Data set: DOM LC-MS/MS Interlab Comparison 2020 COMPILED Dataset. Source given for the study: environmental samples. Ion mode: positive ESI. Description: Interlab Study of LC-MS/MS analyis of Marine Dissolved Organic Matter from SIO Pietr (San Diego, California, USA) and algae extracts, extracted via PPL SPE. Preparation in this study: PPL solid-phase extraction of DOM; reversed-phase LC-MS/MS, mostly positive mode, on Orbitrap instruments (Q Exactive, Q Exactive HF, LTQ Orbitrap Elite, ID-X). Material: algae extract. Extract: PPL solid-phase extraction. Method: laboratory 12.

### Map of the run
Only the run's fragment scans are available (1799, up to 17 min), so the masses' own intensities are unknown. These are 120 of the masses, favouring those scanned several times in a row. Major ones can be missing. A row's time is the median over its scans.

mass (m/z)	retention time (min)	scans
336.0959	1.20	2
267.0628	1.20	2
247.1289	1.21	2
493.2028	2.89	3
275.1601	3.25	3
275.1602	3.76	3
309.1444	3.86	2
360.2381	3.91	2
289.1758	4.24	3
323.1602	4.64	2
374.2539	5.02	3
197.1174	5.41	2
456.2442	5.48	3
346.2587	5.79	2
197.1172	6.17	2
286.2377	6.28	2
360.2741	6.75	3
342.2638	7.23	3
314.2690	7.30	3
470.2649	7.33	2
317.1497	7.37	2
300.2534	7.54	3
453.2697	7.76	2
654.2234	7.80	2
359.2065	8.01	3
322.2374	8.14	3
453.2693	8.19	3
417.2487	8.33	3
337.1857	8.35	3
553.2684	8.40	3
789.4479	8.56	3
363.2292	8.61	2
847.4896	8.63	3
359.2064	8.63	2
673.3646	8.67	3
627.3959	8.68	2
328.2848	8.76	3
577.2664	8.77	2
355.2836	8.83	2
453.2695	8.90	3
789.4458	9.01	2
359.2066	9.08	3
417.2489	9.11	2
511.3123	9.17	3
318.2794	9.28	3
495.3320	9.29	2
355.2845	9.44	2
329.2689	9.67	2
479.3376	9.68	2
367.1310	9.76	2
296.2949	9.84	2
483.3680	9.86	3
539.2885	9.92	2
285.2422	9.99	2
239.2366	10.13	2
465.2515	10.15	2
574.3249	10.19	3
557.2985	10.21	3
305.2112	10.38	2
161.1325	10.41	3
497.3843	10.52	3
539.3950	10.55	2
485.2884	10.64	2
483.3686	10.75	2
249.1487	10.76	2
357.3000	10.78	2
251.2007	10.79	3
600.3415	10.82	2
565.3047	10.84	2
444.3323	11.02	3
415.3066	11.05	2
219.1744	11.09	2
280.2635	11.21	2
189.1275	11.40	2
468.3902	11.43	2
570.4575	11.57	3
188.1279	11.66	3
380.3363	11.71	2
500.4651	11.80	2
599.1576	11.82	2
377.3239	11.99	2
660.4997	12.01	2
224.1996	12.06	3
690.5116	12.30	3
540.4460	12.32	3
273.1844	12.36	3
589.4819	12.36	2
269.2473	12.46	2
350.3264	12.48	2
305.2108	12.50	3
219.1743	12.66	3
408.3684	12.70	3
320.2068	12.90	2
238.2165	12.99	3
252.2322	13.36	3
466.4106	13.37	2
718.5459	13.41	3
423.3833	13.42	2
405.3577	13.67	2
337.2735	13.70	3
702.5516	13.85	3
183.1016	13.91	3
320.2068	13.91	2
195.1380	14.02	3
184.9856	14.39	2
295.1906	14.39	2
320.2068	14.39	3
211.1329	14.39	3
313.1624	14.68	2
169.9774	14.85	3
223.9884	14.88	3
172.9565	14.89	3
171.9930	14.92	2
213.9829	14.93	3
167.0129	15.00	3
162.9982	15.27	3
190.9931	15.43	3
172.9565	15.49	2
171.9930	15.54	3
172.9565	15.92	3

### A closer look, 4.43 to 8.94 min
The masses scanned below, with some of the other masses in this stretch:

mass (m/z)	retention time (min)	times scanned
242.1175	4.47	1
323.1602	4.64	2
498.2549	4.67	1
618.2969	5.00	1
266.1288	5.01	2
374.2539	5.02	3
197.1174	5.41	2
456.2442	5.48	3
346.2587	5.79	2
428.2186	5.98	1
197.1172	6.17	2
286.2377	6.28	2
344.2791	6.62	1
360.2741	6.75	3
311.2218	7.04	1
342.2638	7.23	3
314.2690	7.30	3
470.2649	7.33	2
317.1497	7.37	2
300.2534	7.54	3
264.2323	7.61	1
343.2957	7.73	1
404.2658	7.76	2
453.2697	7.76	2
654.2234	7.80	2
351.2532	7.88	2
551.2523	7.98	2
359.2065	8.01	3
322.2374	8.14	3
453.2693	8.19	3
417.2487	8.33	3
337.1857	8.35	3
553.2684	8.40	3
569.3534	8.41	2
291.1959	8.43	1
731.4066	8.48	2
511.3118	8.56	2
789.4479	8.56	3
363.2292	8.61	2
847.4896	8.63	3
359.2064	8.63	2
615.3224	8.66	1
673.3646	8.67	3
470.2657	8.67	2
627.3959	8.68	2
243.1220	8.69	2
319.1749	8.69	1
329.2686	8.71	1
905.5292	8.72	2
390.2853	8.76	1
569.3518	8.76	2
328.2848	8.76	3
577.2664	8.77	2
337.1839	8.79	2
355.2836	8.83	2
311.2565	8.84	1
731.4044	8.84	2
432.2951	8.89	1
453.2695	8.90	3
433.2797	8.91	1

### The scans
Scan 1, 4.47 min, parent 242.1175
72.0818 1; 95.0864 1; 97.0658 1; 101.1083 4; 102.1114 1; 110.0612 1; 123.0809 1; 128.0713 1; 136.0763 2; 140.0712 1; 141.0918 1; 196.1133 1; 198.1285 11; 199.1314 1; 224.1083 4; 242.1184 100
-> Likely formula C15H15NO2 ([M+H]+, ion C15H16NO2+).

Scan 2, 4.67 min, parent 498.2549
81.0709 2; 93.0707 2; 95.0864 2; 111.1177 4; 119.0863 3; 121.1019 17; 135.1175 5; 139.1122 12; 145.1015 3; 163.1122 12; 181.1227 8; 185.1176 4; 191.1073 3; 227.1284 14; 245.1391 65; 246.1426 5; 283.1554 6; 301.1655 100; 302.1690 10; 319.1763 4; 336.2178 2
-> Likely formula C21H36O12 ([M+NH4]+, ion C21H40NO12+).

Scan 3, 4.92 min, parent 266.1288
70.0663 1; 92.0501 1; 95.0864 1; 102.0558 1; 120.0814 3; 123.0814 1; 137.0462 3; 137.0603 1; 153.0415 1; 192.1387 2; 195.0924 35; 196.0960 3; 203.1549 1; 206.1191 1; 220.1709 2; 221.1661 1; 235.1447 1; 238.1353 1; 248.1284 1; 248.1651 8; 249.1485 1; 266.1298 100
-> Tentative composition C16H16N3O+.

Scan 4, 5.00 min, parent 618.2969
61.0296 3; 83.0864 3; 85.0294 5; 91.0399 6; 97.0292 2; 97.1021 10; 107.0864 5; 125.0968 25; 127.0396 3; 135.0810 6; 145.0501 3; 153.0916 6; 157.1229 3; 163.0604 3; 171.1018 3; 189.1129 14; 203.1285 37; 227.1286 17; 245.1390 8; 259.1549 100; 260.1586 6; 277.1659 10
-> Likely formula C25H44O16 ([M+NH4]+, ion C25H48NO16+).

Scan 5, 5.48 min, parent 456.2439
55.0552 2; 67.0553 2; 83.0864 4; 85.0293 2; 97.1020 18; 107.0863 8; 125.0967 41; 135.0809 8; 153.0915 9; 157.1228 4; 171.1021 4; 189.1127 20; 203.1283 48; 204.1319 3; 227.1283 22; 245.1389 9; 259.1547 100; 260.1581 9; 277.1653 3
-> Likely formula C19H34O11 ([M+NH4]+, ion C19H38NO11+). Likely class: Glycerolipids.

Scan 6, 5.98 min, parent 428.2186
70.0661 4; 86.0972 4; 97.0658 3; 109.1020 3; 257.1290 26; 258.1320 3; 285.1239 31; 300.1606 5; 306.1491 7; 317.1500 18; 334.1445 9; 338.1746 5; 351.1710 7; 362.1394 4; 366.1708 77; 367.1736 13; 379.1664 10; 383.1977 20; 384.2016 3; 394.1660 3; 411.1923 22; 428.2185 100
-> The ion is C23H30N3O5+.

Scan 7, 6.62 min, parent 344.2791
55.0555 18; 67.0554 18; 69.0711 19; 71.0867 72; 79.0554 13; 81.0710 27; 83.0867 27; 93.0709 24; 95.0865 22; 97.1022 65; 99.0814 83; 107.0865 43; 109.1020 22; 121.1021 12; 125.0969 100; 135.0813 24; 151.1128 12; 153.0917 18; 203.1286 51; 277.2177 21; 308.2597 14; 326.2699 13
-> Likely formula C19H34O4 ([M+NH4]+, ion C19H38NO4+). Likely class: Fatty Acyls.

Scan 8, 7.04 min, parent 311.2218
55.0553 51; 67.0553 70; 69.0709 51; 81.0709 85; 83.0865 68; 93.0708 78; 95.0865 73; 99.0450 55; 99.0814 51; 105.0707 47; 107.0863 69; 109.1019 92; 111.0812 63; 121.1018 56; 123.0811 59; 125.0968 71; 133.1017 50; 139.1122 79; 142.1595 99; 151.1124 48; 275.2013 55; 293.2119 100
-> The ion is C18H31O4+.

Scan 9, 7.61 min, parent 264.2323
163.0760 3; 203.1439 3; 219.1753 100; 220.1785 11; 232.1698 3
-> The ion is C17H30NO+. Likely class: Benzene and substituted derivatives.

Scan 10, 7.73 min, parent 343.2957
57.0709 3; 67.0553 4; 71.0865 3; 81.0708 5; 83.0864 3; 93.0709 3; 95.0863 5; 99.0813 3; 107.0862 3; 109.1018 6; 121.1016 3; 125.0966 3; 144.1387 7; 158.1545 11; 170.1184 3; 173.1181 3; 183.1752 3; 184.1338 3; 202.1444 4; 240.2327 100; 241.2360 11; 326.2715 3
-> The ion is C19H39N2O3+.

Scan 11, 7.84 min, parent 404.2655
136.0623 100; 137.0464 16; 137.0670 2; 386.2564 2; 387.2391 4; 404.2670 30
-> Likely formula C21H33N5O3 ([M+H]+, ion C21H34N5O3+). Likely class: Imidazopyrimidines.
Possible structures for C21H33N5O3 [M+H]+ (probability): O=C(O)CCCCCCCCCCCCCCC(=O)Nc1ncnc2nc[nH]c12 (in silico): 20%; not listed: 80%

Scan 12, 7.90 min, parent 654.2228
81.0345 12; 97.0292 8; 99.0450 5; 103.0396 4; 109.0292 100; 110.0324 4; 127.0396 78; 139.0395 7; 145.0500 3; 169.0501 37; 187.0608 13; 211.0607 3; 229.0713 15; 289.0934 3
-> Likely formula C26H36O18 ([M+NH4]+, ion C26H40NO18+). Likely class: Organooxygen compounds.
Possible structures for C26H36O18 [M+NH4]+ (probability): CC(=O)OCC1OC(OC2(COC(C)=O)OC(CO)C(OC(C)=O)C2OC(C)=O)C(OC(C)=O)C(OC(C)=O)C1OC(C)=O: 6%; CC(=O)OCC1OC(OC2C(OC(C)=O)OC(COC(C)=O)C(OC(C)=O)C2OC(C)=O)C(O)C(OC(C)=O)C1OC(C)=O: 5%; CC(=O)OCC1OC(OC2C(COC(C)=O)OC(OC(C)=O)C(OC(C)=O)C2OC(C)=O)C(OC(C)=O)C(OC(C)=O)C1O: 4%; CC(=O)OCC1OC(OC(C)=O)C(O)C(OC(C)=O)C1OC1OC(COC(C)=O)C(OC(C)=O)C(OC(C)=O)C1OC(C)=O: 3%; not listed: 82%

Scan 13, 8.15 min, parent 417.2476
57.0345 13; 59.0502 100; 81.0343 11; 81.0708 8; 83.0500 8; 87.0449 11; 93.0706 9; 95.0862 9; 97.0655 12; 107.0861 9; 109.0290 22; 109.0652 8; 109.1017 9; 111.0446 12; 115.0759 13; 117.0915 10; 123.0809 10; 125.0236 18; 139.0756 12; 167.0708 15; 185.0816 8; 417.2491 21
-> Tentative composition C21H37O8+.

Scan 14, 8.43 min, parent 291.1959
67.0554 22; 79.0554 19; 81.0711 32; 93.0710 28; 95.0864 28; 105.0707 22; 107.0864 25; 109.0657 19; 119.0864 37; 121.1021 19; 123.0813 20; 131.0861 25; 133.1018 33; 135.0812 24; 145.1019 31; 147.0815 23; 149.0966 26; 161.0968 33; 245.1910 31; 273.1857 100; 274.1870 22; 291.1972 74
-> The ion is C18H27O3+.

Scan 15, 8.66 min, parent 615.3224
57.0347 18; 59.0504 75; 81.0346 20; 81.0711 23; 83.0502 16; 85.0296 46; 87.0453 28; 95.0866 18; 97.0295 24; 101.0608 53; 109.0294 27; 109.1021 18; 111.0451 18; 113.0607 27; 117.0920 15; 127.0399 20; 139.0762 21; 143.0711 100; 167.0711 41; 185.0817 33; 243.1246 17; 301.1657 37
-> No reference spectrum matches. Formula: undetermined. Low-mass fragments fit 143.0711 C7H11O3+, 113.0607 C6H9O2+, 101.0608 C5H9O2+, 87.0453 C4H7O2+, 85.0296 C4H5O2+.

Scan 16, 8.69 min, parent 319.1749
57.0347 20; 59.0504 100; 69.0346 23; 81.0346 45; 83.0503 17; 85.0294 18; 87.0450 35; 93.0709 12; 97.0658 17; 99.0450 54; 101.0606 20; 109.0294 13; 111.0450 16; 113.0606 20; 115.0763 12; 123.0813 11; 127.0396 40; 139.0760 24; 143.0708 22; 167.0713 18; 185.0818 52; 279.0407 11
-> Likely formula C15H26O7 ([M+H]+, ion C15H27O7+).

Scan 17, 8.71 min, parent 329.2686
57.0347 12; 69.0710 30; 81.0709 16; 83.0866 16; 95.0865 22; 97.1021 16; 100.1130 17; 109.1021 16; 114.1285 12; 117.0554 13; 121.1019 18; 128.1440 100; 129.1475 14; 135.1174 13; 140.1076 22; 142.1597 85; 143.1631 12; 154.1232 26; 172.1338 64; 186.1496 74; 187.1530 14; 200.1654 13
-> Tentative composition C19H37O4+. Much of the strong signal is not assigned to this ion.

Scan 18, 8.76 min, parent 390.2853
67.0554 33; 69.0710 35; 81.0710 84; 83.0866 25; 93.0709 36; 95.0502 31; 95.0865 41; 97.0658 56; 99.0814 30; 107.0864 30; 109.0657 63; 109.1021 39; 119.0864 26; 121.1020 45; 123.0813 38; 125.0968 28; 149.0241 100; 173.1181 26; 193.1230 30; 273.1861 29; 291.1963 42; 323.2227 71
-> Likely formula C20H36O6 ([M+NH4]+, ion C20H40NO6+).

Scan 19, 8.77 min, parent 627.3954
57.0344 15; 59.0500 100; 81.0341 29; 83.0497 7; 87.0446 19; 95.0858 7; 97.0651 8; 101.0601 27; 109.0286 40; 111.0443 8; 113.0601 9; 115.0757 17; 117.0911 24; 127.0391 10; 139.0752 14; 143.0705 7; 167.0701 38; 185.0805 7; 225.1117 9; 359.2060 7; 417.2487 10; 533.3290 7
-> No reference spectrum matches. Formula: undetermined. Low-mass fragments fit 101.0601 C5H9O2+, 87.0446 C4H7O2+, 81.0341 C5H5O+, 59.0500 C3H7O+, 57.0344 C3H5O+.

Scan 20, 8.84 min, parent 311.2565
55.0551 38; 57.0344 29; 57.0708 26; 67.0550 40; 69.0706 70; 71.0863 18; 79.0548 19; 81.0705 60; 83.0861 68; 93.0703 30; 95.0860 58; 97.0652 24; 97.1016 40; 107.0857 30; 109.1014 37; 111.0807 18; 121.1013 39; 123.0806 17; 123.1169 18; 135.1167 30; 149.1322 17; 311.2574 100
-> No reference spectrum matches. Formula: undetermined. Low-mass fragments fit 97.1016 C7H13+, 95.0860 C7H11+, 83.0861 C6H11+, 81.0705 C6H9+, 69.0706 C5H9+.

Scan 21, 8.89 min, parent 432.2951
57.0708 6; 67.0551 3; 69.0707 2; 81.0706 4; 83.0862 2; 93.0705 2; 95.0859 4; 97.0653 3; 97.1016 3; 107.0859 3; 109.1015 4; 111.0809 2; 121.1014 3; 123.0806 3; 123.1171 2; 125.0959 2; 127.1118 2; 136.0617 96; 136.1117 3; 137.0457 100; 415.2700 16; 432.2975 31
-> Likely formula C23H37N5O3 ([M+H]+, ion C23H38N5O3+).

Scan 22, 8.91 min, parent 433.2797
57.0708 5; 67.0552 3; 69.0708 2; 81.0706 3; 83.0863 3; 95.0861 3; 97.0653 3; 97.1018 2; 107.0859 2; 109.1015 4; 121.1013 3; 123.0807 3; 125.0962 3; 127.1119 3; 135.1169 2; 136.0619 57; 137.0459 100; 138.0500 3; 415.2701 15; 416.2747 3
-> Tentative composition C22H41O8+. Another ion of the same compound would help confirm this.

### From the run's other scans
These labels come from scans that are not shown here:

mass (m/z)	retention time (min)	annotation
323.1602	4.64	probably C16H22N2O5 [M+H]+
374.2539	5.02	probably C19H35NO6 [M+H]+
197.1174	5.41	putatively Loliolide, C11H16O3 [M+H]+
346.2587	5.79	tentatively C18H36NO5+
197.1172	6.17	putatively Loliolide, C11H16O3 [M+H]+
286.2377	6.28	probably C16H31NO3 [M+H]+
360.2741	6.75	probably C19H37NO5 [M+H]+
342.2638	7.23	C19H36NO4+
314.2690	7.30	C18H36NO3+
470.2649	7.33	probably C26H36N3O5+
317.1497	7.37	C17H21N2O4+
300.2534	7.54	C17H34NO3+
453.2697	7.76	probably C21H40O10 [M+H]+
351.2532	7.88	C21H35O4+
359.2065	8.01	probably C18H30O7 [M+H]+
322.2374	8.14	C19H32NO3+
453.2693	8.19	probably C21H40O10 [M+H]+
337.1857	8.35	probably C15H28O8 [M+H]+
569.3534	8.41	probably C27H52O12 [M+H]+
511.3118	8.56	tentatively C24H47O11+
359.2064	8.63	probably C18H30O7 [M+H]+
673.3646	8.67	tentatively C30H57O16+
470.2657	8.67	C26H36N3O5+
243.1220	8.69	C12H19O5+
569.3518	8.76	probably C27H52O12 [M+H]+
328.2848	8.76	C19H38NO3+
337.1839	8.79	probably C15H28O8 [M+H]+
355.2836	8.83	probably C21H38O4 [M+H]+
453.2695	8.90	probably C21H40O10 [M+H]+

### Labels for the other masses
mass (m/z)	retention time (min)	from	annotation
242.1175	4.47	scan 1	probably C15H15NO2 [M+H]+
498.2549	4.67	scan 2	probably C21H36O12 [M+NH4]+
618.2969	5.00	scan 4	probably C25H44O16 [M+NH4]+
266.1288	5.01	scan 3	tentatively C16H16N3O+
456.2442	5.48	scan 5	probably C19H34O11 [M+NH4]+
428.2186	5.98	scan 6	probably C23H30N3O5+
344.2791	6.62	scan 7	probably C19H34O4 [M+NH4]+
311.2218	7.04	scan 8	C18H31O4+
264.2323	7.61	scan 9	C17H30NO+
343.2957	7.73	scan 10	probably C19H39N2O3+
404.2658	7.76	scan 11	probably C21H33N5O3 [M+H]+
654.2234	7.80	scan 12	probably C26H36O18 [M+NH4]+
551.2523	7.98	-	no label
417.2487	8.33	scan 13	tentatively C21H37O8+
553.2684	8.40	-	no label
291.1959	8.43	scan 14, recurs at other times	C18H27O3+ (perhaps background, or a peak's tail)
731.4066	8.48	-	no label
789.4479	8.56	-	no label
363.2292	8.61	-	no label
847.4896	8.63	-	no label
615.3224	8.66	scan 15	no label
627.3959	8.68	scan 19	no label
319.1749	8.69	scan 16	probably C15H26O7 [M+H]+
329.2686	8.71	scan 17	tentatively C19H37O4+ (the spectrum may be mixed)
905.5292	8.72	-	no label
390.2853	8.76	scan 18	probably C20H36O6 [M+NH4]+
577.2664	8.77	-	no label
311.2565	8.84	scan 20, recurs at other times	no label (perhaps background, or a peak's tail)
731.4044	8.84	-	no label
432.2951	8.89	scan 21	probably C23H37N5O3 [M+H]+
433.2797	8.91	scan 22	tentatively C22H41O8+